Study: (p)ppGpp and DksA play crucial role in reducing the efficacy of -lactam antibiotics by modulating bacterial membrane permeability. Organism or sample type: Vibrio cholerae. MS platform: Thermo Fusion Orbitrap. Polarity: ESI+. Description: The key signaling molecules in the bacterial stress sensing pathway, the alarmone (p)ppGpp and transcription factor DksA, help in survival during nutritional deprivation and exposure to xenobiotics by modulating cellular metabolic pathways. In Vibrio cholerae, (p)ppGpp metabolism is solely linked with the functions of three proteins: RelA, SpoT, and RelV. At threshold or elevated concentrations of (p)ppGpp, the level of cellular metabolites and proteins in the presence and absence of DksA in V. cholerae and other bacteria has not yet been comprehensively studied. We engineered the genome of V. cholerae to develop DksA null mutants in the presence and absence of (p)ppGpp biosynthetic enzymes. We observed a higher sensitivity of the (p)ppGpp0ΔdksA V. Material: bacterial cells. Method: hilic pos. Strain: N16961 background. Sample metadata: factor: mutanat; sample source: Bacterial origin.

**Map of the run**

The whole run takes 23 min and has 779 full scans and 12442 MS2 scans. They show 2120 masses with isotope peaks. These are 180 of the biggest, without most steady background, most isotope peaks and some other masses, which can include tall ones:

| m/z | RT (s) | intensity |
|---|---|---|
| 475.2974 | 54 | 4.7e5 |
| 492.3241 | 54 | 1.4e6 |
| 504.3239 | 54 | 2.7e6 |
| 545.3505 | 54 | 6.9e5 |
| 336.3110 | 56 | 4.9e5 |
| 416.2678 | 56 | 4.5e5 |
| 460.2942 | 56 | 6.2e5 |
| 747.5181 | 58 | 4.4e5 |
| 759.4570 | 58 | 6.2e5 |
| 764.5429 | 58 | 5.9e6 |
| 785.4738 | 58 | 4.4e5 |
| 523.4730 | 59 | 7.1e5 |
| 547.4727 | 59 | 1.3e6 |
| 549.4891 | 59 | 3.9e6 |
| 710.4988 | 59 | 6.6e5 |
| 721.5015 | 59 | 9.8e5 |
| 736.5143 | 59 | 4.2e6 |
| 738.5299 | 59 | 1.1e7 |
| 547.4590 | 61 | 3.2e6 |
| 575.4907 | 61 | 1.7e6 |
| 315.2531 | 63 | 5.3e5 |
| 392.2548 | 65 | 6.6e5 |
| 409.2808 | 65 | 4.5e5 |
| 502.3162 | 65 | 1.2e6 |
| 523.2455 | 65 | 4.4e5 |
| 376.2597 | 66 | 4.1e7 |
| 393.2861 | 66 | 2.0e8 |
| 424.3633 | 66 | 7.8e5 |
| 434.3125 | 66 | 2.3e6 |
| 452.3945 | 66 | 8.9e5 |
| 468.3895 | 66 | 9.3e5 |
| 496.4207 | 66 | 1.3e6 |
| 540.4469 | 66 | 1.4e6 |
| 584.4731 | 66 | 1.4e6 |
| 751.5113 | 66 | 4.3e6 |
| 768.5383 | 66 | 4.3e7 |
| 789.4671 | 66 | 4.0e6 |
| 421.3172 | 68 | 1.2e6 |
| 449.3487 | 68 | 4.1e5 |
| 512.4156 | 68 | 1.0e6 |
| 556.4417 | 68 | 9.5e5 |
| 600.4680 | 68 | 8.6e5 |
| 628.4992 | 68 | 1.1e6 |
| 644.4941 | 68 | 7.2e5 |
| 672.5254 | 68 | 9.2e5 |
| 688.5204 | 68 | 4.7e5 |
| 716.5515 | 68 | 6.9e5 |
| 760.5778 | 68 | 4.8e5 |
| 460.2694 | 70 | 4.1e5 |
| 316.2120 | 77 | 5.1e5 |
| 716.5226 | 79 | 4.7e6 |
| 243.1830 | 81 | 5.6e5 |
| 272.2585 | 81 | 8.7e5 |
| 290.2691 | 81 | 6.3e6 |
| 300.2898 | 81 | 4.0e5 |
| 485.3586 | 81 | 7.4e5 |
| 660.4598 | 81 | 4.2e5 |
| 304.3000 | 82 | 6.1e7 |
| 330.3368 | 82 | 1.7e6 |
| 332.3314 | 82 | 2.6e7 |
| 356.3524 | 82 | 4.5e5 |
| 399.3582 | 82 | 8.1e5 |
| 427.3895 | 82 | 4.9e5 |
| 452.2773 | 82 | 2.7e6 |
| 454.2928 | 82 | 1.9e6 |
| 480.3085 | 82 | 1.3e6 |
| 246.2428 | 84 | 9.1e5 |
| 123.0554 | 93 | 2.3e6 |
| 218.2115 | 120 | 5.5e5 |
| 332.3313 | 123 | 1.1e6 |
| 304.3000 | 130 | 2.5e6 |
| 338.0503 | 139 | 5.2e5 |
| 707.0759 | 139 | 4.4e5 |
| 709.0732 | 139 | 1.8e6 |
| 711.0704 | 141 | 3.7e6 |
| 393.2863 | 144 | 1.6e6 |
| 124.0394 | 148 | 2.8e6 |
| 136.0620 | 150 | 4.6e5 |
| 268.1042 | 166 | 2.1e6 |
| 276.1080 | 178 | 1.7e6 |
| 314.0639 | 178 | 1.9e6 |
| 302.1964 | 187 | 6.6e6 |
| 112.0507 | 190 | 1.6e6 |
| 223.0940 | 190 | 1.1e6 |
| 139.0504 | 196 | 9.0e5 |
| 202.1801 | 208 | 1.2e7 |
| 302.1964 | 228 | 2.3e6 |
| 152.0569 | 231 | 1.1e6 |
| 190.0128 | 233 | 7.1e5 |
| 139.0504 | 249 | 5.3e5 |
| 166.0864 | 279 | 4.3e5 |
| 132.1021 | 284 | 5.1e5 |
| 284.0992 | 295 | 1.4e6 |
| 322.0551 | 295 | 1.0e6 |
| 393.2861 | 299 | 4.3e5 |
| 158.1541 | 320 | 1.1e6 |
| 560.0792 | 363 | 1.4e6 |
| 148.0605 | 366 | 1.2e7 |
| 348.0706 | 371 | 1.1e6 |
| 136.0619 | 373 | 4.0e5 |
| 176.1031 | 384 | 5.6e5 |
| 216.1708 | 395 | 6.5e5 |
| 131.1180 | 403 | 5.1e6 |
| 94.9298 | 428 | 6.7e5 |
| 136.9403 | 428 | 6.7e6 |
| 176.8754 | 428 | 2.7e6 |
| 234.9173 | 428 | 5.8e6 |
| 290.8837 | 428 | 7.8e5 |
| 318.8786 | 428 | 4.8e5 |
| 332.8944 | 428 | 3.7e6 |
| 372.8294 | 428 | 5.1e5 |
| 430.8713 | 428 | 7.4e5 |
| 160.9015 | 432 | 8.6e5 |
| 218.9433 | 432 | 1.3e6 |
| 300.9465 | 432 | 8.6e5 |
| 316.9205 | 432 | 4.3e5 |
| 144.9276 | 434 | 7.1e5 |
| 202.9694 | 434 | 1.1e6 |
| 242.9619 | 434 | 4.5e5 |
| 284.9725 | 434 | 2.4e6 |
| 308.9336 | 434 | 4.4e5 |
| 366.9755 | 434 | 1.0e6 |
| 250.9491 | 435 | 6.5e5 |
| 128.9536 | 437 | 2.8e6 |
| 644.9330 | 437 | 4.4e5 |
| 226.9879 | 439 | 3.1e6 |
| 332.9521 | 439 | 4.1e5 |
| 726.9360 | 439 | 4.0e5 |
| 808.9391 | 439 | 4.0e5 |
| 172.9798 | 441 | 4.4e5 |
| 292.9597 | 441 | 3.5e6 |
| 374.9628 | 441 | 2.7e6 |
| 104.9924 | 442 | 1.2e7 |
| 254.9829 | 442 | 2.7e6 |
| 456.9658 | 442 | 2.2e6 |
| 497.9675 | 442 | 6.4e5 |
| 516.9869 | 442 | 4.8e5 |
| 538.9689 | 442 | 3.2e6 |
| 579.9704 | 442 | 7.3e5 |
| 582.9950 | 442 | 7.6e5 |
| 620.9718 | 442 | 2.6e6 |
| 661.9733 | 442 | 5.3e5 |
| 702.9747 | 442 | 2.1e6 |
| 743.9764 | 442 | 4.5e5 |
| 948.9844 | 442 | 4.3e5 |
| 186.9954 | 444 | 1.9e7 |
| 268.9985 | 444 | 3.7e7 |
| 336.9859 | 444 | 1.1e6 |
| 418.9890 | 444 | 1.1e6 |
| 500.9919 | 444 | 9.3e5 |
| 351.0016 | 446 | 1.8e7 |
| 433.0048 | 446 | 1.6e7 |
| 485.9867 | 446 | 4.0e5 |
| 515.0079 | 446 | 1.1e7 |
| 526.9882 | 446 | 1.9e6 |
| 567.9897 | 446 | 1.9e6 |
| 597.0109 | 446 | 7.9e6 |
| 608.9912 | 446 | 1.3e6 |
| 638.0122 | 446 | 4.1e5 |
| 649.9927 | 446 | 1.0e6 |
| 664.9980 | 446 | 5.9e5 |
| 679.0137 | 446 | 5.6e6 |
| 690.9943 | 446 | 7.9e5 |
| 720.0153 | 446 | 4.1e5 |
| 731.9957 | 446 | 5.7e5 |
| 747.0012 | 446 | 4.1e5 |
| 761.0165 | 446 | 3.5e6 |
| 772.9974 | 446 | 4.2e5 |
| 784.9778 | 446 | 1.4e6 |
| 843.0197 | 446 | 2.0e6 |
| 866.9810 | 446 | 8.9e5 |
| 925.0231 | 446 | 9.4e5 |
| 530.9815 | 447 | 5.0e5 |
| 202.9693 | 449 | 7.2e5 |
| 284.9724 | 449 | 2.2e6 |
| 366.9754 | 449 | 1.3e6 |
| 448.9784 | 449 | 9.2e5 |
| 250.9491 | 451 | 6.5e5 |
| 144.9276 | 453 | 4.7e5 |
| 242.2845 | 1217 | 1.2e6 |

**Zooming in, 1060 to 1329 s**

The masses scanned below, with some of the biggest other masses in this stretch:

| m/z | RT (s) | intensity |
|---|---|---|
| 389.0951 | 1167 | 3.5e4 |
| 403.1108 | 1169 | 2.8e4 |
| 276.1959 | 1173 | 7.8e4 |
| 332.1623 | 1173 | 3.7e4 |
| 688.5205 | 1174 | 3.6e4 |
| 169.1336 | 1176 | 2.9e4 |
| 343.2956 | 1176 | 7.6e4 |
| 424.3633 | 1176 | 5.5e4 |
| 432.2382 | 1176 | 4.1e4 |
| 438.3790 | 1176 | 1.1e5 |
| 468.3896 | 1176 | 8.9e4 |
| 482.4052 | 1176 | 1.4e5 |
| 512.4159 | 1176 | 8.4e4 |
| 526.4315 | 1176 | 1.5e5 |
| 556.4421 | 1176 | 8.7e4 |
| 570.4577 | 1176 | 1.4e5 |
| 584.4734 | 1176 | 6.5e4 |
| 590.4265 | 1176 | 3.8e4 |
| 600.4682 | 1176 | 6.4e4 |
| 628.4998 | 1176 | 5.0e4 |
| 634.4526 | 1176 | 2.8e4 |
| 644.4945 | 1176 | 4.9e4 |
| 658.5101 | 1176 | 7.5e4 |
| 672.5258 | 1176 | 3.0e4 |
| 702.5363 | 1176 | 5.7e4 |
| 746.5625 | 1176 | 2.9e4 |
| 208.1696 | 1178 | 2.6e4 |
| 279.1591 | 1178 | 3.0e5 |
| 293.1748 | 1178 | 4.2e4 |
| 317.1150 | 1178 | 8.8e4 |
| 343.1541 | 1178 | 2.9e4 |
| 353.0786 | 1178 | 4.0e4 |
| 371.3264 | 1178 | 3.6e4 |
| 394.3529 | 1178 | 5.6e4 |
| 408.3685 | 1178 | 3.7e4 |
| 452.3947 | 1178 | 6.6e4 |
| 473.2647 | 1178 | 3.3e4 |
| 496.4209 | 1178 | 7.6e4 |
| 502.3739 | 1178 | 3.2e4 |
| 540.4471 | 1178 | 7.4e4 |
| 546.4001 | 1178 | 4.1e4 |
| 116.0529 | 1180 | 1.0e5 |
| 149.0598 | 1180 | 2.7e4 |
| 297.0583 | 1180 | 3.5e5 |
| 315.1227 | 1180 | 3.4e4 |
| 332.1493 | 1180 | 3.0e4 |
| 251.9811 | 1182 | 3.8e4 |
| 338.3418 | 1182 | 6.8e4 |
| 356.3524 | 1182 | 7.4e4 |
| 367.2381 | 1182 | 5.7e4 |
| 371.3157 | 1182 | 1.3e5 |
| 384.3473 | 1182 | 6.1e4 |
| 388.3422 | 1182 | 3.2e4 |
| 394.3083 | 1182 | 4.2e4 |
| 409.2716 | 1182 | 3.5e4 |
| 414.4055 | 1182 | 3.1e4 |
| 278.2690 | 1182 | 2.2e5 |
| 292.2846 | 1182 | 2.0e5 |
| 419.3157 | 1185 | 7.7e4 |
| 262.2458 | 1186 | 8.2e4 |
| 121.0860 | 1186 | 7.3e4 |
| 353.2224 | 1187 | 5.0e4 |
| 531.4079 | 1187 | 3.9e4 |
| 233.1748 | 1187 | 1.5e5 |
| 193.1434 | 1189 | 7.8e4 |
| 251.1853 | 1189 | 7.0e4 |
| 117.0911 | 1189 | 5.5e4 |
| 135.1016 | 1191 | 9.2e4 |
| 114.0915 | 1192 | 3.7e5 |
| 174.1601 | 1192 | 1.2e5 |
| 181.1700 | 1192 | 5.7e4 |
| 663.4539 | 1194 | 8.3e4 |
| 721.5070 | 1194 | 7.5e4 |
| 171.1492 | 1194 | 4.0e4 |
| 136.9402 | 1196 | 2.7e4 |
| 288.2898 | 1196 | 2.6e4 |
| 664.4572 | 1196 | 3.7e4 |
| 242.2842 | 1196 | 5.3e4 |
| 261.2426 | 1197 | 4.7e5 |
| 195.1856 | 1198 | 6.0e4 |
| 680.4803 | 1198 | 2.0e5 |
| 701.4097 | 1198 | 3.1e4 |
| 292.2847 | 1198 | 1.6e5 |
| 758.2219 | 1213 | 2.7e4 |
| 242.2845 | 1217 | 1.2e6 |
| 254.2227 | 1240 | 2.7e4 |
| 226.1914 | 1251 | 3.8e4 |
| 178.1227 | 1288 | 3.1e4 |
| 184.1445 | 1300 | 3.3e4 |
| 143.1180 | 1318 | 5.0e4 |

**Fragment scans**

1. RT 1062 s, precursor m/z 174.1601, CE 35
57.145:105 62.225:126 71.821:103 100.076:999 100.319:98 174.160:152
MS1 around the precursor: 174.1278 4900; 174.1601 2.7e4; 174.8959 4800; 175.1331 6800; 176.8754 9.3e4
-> Ion C8H20N3O+, likely [M+H]+ of C8H19N3O; structure open. A better scan would help confirm this.
Fragment ions: 100.076 C5H10NO+; 174.160 C8H20N3O+ (precursor)
Candidates for C8H19N3O [M+H]+, with the chance of each: N-[3-(3-aminopropylamino)propyl]acetamide, CC(=O)NCCCNCCCN, p=0.07; 5-(3-aminopropylamino)pentanamide, NCCCNCCCCC(N)=O, p=0.03; not listed, p=0.90

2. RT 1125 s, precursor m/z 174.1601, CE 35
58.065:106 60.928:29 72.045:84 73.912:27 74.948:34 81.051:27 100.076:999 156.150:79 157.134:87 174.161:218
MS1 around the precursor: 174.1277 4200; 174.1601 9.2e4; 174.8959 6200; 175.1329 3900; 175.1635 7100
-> [M+H]+ of C8H19N3O; best candidate, uncertain: N-[3-(3-aminopropylamino)propyl]acetamide, CC(=O)NCCCNCCCN. Likely class: Carboxylic acids and derivatives.
Fragment ions: 58.065 C3H8N+; 72.045 C3H6NO+; 100.076 C5H10NO+; 156.150 C8H18N3+; 157.134 C8H17N2O+; 174.161 C8H20N3O+ (precursor)
Candidates for C8H19N3O [M+H]+, with the chance of each: N-[3-(3-aminopropylamino)propyl]acetamide, CC(=O)NCCCNCCCN, p=0.52; not listed, p=0.48

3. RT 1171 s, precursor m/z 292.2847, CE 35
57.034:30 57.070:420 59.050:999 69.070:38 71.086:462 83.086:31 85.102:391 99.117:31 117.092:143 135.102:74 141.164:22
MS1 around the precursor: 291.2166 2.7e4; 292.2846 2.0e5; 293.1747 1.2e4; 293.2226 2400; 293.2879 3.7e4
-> Ion C16H38NO3+, likely [M+NH4]+ of C16H34O3; structure open.
Fragment ions: 57.070 C4H9+; 59.050 C3H7O+; 71.086 C5H11+; 85.102 C6H13+; 117.092 C6H13O2+; 135.102 C6H15O3+

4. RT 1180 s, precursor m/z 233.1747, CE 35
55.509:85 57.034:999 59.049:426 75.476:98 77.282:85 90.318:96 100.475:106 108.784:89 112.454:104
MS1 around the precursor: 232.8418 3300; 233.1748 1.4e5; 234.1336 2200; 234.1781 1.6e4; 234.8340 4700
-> The ion is C12H25O4+.
Fragment ions: 57.034 C3H5O+; 59.049 C3H7O+

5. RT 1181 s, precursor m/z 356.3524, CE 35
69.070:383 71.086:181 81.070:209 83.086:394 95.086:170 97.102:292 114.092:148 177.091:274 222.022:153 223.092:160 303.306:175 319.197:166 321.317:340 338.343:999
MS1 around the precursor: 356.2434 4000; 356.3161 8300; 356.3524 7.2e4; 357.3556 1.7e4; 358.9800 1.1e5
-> The ion is C22H46NO2+. Likely class: Fatty Acyls.
Fragment ions: 69.070 C5H9+; 71.086 C5H11+; 81.070 C6H9+; 83.086 C6H11+; 95.086 C7H11+; 97.102 C7H13+; 114.092 C6H12NO+; 303.306 C22H39+; 321.317 C22H41O+; 338.343 C22H44NO+

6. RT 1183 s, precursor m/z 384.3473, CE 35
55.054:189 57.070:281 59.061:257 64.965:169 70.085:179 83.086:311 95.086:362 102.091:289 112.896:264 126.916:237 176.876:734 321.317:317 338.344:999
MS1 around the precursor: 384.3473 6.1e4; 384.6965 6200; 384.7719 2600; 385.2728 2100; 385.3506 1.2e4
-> The ion is C23H46NO3+.
Fragment ions: 55.054 C4H7+; 57.070 C4H9+; 83.086 C6H11+; 95.086 C7H11+; 102.091 C5H12NO+; 321.317 C22H41O+; 338.344 C22H44NO+
Candidates for C23H45NO3 [M+H]+, with the chance of each: Serinolamide A, CCCCCCCCCCCCCC=CCCC(=O)N(C)C(CO)COC, p=0.15; not listed, p=0.85

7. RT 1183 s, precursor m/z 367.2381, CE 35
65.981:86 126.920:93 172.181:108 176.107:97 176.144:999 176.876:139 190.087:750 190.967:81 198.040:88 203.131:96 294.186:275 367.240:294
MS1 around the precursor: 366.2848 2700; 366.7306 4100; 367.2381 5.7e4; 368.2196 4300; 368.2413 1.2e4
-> C23H30N2O2, [M+H]+: 2-Benzyl-2-dimethylamino-1-(4-morpholinophenyl)-1-butanone or an isomer (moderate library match). c1cc(N2CCOCC2)ccc1C(=O)C(CC)(Cc1ccccc1)N(C)C.
Fragment ions: 176.107 C11H14NO+; 176.144 C12H18N+; 190.087 C11H12NO2+; 294.186 C20H24NO+; 367.240 C23H31N2O2+ (precursor)

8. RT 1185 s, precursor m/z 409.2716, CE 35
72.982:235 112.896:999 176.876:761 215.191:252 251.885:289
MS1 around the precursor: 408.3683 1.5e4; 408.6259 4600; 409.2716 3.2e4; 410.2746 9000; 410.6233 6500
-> The ion is C22H42KO4+. This ion alone may not settle the call. Much of the strong signal is not assigned to this ion.

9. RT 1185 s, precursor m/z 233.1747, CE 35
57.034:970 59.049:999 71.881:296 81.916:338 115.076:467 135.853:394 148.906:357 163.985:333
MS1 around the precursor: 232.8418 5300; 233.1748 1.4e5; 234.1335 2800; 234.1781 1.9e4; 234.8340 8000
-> Tentative composition C12H25O4+.
Fragment ions: 57.034 C3H5O+; 59.049 C3H7O+; 115.076 C6H11O2+
Candidates for C12H24O4 [M+H]+, with the chance of each: 1-(2-propan-2-yloxypropoxy)propan-2-yl propanoate, CCC(=O)OC(C)COCC(C)OC(C)C, p=0.06; CCC(O)C(C)C(=O)OCCCCC(C)O (in silico), p=0.04; not listed, p=0.90

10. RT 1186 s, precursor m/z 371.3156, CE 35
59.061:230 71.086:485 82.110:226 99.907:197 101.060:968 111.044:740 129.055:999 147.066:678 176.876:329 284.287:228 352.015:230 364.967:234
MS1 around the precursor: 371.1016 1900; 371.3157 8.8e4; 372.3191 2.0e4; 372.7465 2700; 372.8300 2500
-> Comes out with scan 8, and together they fit one molecule, C22H42O4, as [M+K]+ there and [M+H]+ here. Likely Di(2-ethylhexyl) adipate, CCCCC(CC)COC(=O)CCCCC(=O)OCC(CC)CCCC (C22H42O4, [M+H]+). Likely class: Fatty Acyls.
Fragment ions: 71.086 C5H11+; 101.060 C5H9O2+; 111.044 C6H7O2+; 129.055 C6H9O3+; 147.066 C6H11O4+
Candidates for C22H42O4 [M+H]+, with the chance of each: Di(2-ethylhexyl) adipate, CCCCC(CC)COC(=O)CCCCC(=O)OCC(CC)CCCC, p=0.85; not listed, p=0.15

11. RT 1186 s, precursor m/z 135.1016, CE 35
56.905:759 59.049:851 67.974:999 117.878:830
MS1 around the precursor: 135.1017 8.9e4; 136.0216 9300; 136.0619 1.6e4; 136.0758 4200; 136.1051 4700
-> Ion C6H15O3+, likely [M+H]+ of C6H14O3; structure open. Much of the strong signal is not assigned to this ion.

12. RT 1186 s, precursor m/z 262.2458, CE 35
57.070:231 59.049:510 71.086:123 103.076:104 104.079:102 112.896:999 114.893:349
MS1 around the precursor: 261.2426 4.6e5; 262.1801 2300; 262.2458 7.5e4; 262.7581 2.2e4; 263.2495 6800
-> The ion is C15H33O3+. The selected precursor is its M+1 isotope peak.

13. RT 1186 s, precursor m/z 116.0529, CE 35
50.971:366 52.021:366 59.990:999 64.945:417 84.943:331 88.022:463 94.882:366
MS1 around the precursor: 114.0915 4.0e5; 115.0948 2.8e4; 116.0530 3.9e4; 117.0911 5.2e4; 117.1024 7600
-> Ion C5H10NS+, likely [M+H]+ of C5H9NS; structure open.

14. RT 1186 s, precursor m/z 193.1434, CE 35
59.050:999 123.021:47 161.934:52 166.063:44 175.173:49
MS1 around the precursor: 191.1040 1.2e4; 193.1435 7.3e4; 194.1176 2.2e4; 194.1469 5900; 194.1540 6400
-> Ion C9H21O4+, likely [M+H]+ of C9H20O4; structure open.
Fragment ions: 59.050 C3H7O+

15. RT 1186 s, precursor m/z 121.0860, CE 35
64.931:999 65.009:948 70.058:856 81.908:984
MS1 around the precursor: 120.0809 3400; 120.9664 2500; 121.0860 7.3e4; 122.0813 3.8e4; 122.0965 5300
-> Tentative composition C5H13O3+. Much of the strong signal is not assigned to this ion.

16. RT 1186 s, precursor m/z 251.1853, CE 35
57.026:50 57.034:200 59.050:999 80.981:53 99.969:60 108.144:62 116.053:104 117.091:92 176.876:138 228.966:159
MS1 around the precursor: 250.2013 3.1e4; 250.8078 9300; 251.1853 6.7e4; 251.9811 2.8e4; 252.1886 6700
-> [M+H]+ of C12H26O5; best candidate, uncertain: Tetrapropylene glycol, CC(O)COC(C)COC(C)COC(C)CO. A better scan would help confirm this.
Fragment ions: 57.034 C3H5O+; 59.050 C3H7O+; 117.091 C6H13O2+
Candidates for C12H26O5 [M+H]+, with the chance of each: Tetrapropylene glycol, CC(O)COC(C)COC(C)COC(C)CO, p=0.64; not listed, p=0.36

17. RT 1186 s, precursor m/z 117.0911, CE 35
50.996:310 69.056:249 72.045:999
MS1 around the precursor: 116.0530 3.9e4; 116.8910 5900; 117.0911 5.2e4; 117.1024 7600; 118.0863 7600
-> The ion is C6H13O2+. Much of the strong signal is not assigned to this ion.

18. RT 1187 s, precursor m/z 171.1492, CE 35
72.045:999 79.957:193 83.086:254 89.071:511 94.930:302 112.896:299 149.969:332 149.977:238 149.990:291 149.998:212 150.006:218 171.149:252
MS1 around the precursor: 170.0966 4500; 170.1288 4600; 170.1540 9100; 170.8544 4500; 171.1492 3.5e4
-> The ion is C9H19N2O+. A better scan would help confirm this. Much of the strong signal is not assigned to this ion.

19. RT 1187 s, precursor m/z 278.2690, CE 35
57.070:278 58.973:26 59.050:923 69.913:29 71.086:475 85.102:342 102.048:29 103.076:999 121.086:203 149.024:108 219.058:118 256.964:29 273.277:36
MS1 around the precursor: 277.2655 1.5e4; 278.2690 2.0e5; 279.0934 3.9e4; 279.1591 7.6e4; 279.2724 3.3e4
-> [M+NH4]+ of C15H32O3; a weak lead is 1-[2-(2-methoxyethoxy)ethoxy]decane, CCCCCCCCCCOCCOCCOC or something close to it.
Fragment ions: 57.070 C4H9+; 59.050 C3H7O+; 71.086 C5H11+; 85.102 C6H13+; 103.076 C5H11O2+; 121.086 C5H13O3+

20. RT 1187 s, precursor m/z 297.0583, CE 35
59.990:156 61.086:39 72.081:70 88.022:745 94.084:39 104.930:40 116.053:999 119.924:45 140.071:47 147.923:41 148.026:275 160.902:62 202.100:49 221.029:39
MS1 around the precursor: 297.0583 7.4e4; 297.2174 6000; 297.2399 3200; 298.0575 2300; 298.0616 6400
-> Tentative composition C9H17N2O5S2+.
Fragment ions: 59.990 CH2NS+; 72.081 C4H10N+; 88.022 C3H6NS+; 116.053 C5H10NS+; 140.071 C7H10NO2+

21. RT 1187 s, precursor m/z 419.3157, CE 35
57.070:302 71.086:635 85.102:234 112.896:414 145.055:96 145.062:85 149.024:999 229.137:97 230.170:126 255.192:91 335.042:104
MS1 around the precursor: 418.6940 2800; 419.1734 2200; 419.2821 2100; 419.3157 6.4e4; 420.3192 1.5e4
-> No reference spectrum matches. No formula scored well.

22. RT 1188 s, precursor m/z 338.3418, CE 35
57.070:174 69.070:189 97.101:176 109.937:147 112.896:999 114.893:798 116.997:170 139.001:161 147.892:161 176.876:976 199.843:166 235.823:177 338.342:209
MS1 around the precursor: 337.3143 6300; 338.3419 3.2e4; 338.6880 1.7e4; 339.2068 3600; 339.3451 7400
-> Elutes with scan 5, whose fragments include this mass, so it may be a piece broken off in the ion source. From this scan alone: The ion is C22H44NO+. This ion alone may not settle the call. Much of the strong signal is not assigned to this ion.

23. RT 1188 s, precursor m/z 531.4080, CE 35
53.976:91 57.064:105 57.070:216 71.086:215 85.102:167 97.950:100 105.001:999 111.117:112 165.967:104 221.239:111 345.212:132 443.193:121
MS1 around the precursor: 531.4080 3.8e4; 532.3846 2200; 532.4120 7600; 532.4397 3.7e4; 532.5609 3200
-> Likely CCCCCCCCCCCCOC(=O)CCSCCC(=O)OCCCCCCC(O)CCCCC or a close isomer (C30H58O5S, [M+H]+).
Fragment ions: 57.070 C4H9+; 71.086 C5H11+; 85.102 C6H13+; 105.001 C3H5O2S+; 111.117 C8H15+; 345.212 C18H33O4S+

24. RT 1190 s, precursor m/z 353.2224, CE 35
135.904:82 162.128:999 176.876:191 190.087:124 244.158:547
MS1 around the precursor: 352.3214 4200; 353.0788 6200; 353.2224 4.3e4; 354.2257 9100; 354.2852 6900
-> Tentative composition C22H29N2O2+.
Fragment ions: 162.128 C11H16N+; 190.087 C11H12NO2+; 244.158 C15H20N2O+•

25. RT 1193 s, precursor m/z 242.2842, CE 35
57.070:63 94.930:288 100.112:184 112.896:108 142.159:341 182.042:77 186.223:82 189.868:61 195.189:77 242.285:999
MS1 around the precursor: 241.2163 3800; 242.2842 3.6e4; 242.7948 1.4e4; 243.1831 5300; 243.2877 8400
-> Best structure, with high confidence: Tetrabutylammonium, CCCC[N+](CCCC)(CCCC)CCCC (C16H36N, [M]+).
Fragment ions: 57.070 C4H9+ (piece *CCCC); 100.112 C6H14N+; 142.159 C9H20N+; 186.223 C12H28N+; 242.285 C16H36N+ (precursor)
Candidates for C16H36N [M]+, with the chance of each: Tetrabutylammonium, CCCC[N+](CCCC)(CCCC)CCCC, p=0.91; not listed, p=0.09

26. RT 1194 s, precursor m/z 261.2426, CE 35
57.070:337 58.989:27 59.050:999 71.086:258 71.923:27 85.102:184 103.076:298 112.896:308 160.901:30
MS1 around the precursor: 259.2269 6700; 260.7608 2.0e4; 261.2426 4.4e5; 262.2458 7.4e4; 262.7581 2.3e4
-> Ion C15H33O3+, likely [M+H]+ of C15H32O3; structure open. Likely class: Organooxygen compounds.
Fragment ions: 57.070 C4H9+; 59.050 C3H7O+; 71.086 C5H11+; 85.102 C6H13+; 103.076 C5H11O2+
Candidates for C15H32O3 [M+H]+, with the chance of each: 1-[2-(2-methoxyethoxy)ethoxy]decane, CCCCCCCCCCOCCOCCOC, p=0.45; not listed, p=0.55

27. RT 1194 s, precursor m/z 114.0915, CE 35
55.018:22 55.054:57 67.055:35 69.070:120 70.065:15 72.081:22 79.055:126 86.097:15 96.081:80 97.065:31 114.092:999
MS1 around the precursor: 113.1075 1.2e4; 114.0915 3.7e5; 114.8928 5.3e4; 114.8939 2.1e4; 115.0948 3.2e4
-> The ion is C6H12NO+.
Fragment ions: 55.018 C3H3O+; 55.054 C4H7+; 67.055 C5H7+; 69.070 C5H9+; 70.065 C4H8N+; 72.081 C4H10N+; 79.055 C6H7+; 86.097 C5H12N+; 96.081 C6H10N+; 97.065 C6H9O+; 114.092 C6H12NO+ (precursor)

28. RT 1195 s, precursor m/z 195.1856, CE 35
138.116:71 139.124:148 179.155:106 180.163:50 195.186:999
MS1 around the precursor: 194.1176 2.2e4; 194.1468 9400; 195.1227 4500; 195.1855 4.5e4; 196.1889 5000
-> The ion is C12H23N2+.
Fragment ions: 139.124 C8H15N2+; 179.155 C11H19N2+; 195.186 C12H23N2+ (precursor)

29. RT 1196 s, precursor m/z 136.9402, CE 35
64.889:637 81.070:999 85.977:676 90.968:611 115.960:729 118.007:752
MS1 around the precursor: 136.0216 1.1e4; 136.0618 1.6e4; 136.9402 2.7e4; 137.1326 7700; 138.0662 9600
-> Likely inorganic or metal-containing ion.

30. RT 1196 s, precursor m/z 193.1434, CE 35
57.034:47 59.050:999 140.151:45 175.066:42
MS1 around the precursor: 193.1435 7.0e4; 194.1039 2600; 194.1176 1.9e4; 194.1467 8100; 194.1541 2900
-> The ion is C9H21O4+.
Fragment ions: 57.034 C3H5O+; 59.050 C3H7O+

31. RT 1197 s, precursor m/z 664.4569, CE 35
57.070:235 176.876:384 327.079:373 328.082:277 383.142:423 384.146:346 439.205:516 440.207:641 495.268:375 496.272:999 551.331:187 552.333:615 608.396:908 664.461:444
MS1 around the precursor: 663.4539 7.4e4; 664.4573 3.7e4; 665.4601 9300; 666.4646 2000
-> The ion is C42H64O4P+. The selected precursor is its M+1 isotope peak.

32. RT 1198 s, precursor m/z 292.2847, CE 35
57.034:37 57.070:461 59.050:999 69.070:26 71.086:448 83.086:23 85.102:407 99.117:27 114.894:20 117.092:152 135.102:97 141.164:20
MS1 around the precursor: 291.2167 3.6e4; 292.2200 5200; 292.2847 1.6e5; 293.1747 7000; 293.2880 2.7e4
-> Ion C16H38NO3+, likely [M+NH4]+ of C16H34O3; structure open.
Fragment ions: 57.070 C4H9+; 59.050 C3H7O+; 71.086 C5H11+; 85.102 C6H13+; 117.092 C6H13O2+; 135.102 C6H15O3+

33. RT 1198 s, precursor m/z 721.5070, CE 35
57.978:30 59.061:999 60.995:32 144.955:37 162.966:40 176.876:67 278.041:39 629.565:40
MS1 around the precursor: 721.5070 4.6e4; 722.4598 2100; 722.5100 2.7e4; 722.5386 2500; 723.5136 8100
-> The ion is C44H70N2O4P+. This ion alone may not settle the call.
Fragment ions: 59.061 C2H7N2+

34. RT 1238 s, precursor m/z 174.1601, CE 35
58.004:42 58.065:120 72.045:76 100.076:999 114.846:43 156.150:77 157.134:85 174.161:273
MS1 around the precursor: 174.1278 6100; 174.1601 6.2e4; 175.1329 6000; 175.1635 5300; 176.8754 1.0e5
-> [M+H]+ of C8H19N3O; best candidate, uncertain: N-[3-(3-aminopropylamino)propyl]acetamide, CC(=O)NCCCNCCCN. Likely class: Carboxylic acids and derivatives.
Fragment ions: 58.065 C3H8N+; 72.045 C3H6NO+; 100.076 C5H10NO+; 156.150 C8H18N3+; 157.134 C8H17N2O+; 174.161 C8H20N3O+ (precursor)
Candidates for C8H19N3O [M+H]+, with the chance of each: N-[3-(3-aminopropylamino)propyl]acetamide, CC(=O)NCCCNCCCN, p=0.52; not listed, p=0.48

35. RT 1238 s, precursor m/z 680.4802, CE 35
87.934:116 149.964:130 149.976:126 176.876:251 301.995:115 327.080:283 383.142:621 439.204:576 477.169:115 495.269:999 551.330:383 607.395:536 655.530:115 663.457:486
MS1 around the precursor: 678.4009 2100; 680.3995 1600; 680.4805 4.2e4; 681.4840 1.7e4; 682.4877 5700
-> Ion C42H67NO4P+, likely [M+NH4]+ of C42H63O4P; structure open.
Fragment ions: 327.080 C18H16O4P+; 383.142 C22H24O4P+; 439.204 C26H32O4P+; 495.269 C30H40O4P+; 551.330 C34H48O4P+; 607.395 C38H56O4P+; 663.457 C42H64O4P+

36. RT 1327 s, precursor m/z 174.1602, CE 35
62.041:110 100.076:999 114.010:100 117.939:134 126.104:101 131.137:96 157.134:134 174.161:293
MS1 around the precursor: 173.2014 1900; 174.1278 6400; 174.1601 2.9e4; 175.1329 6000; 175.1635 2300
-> Ion C8H20N3O+, likely [M+H]+ of C8H19N3O; structure open. Likely class: Carboxylic acids and derivatives.
Fragment ions: 100.076 C5H10NO+; 126.104 C6H12N3+; 157.134 C8H17N2O+; 174.161 C8H20N3O+ (precursor)

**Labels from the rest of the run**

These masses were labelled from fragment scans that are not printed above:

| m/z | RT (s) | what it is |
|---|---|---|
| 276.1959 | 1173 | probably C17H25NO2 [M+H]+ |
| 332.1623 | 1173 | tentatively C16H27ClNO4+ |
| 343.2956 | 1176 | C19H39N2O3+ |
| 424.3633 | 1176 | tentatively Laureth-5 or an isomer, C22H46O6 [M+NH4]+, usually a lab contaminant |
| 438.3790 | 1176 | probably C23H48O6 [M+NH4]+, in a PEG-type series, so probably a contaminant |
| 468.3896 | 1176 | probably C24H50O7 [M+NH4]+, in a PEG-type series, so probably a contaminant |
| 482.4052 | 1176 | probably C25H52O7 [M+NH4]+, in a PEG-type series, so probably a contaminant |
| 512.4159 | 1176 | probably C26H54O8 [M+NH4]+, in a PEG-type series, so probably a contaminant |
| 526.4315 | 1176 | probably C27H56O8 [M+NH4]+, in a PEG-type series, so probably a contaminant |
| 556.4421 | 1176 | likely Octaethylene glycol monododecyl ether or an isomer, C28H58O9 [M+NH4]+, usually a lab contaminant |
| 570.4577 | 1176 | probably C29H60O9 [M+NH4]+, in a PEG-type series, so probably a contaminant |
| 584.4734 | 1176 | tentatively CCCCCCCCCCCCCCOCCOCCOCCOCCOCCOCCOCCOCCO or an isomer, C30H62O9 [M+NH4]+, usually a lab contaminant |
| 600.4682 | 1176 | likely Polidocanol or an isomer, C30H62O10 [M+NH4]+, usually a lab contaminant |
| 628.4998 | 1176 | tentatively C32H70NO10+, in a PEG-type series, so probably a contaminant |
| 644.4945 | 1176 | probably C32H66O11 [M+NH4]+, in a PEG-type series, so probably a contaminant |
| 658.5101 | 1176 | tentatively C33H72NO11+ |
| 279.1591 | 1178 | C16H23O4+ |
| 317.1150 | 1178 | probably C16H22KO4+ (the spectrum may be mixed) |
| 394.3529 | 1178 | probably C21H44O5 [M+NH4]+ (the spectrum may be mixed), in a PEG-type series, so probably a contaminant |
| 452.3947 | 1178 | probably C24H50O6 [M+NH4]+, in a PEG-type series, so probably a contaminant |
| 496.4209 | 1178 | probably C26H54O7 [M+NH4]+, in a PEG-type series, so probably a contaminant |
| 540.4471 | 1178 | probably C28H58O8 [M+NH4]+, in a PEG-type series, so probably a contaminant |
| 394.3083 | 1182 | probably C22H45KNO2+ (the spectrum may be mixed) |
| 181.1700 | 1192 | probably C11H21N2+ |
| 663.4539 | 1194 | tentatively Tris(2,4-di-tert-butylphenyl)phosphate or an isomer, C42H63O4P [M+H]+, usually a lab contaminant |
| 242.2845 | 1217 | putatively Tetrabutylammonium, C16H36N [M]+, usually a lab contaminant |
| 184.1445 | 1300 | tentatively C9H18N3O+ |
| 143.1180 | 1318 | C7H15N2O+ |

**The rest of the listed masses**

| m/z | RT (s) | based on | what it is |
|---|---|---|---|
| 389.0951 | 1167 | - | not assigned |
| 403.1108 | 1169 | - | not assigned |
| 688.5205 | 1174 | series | likely a PEG-type polymer or detergent, one of a series 44.026 Da apart in neutral mass |
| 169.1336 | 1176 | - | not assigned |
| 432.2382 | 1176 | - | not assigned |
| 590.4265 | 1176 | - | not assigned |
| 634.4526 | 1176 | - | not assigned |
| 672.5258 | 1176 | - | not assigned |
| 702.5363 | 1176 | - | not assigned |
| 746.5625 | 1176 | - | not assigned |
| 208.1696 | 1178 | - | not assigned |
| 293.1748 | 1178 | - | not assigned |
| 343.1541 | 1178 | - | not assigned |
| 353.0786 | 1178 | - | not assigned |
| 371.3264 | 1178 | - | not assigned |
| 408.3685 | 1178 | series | likely a PEG-type polymer or detergent, one of a series 44.026 Da apart in neutral mass |
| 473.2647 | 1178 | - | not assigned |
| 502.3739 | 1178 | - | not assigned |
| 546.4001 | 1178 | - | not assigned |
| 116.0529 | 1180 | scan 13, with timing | C5H10NS+, probably an in-source fragment of the molecule that gives 297.0583 (tentatively C9H17N2O5S2+) |
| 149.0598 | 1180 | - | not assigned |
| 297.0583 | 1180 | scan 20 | tentatively C9H17N2O5S2+ |
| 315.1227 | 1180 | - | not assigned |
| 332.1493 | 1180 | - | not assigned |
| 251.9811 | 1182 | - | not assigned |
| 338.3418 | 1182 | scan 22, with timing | C22H44NO+, probably an in-source fragment of the molecule that gives 356.3524 (C22H46NO2+) |
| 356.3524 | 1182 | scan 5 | C22H46NO2+ |
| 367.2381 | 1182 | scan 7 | tentatively 2-Benzyl-2-dimethylamino-1-(4-morpholinophenyl)-1-butanone or an isomer, C23H30N2O2 [M+H]+, usually a lab contaminant |
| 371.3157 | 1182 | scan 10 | likely Di(2-ethylhexyl) adipate, C22H42O4 [M+H]+, usually a lab contaminant |
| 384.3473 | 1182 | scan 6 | C23H46NO3+ |
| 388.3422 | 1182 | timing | probably [M+NH4]+ of the molecule that gives 371.3157 (likely Di(2-ethylhexyl) adipate), usually a lab contaminant |
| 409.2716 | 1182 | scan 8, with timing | probably [M+K]+ of the molecule that gives 371.3157 (likely Di(2-ethylhexyl) adipate), usually a lab contaminant |
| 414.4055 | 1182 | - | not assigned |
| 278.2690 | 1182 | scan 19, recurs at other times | tentatively 1-[2-(2-methoxyethoxy)ethoxy]decane or an isomer, C15H32O3 [M+NH4]+, usually a lab contaminant (perhaps background, or a peak's tail) |
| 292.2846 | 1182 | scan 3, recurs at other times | probably C16H34O3 [M+NH4]+ (perhaps background, or a peak's tail) |
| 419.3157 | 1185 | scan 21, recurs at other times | not assigned (perhaps background, or a peak's tail) |
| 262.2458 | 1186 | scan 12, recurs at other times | perhaps an isotope peak of C15H33O3+ (perhaps background, or a peak's tail) |
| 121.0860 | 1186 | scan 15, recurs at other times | tentatively C5H13O3+ (the spectrum may be mixed) (perhaps background, or a peak's tail) |
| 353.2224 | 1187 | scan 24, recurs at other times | tentatively C22H29N2O2+ (perhaps background, or a peak's tail) |
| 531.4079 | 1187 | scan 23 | likely CCCCCCCCCCCCOC(=O)CCSCCC(=O)OCCCCCCC(O)CCCCC or an isomer, C30H58O5S [M+H]+, usually a lab contaminant |
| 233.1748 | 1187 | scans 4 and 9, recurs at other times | C12H25O4+ (perhaps background, or a peak's tail) |
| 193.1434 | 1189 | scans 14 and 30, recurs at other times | probably C9H20O4 [M+H]+ (perhaps background, or a peak's tail) |
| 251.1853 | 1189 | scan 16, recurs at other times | tentatively Tetrapropylene glycol, C12H26O5 [M+H]+, usually a lab contaminant (perhaps background, or a peak's tail) |
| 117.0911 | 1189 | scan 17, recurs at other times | probably C6H13O2+ (the spectrum may be mixed) (perhaps background, or a peak's tail) |
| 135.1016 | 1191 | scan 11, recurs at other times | probably C6H14O3 [M+H]+ (the spectrum may be mixed) (perhaps background, or a peak's tail) |
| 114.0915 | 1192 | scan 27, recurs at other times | C6H12NO+ (perhaps background, or a peak's tail) |
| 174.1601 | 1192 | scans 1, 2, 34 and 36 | tentatively N-[3-(3-aminopropylamino)propyl]acetamide, C8H19N3O [M+H]+ |
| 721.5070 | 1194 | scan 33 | probably C44H70N2O4P+ |
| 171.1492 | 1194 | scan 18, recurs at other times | probably C9H19N2O+ (the spectrum may be mixed) (perhaps background, or a peak's tail) |
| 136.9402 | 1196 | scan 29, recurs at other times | probably an inorganic or metal-containing ion (perhaps background, or a peak's tail) |
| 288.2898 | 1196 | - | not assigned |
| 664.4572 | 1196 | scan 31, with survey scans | probably an isotope peak of 663.4539 |
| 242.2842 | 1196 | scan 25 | Tetrabutylammonium, C16H36N [M]+, usually a lab contaminant |
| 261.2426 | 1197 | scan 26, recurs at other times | probably C15H32O3 [M+H]+ (perhaps background, or a peak's tail) |
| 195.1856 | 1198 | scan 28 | C12H23N2+ |
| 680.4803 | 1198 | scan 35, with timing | probably [M+NH4]+ of the molecule that gives 663.4539 (tentatively Tris(2,4-di-tert-butylphenyl)phosphate or an isomer), usually a lab contaminant |
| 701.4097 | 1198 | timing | probably [M+K]+ of the molecule that gives 663.4539 (tentatively Tris(2,4-di-tert-butylphenyl)phosphate or an isomer), usually a lab contaminant |
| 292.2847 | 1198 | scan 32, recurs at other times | probably C16H34O3 [M+NH4]+ (perhaps background, or a peak's tail) |
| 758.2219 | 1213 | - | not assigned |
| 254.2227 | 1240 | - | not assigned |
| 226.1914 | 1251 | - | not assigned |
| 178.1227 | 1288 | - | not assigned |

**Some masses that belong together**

- At 1182 s, 3 masses probably come from one molecule, likely Di(2-ethylhexyl) adipate (C22H42O4), usually a lab contaminant: 371.3157 [M+H]+, 388.3422 [M+NH4]+ and 409.2716 [M+K]+.
- At 1194 s, 3 masses probably come from one molecule, tentatively Tris(2,4-di-tert-butylphenyl)phosphate or an isomer (C42H63O4P), usually a lab contaminant: 663.4539 [M+H]+, 680.4803 [M+NH4]+ and 701.4097 [M+K]+.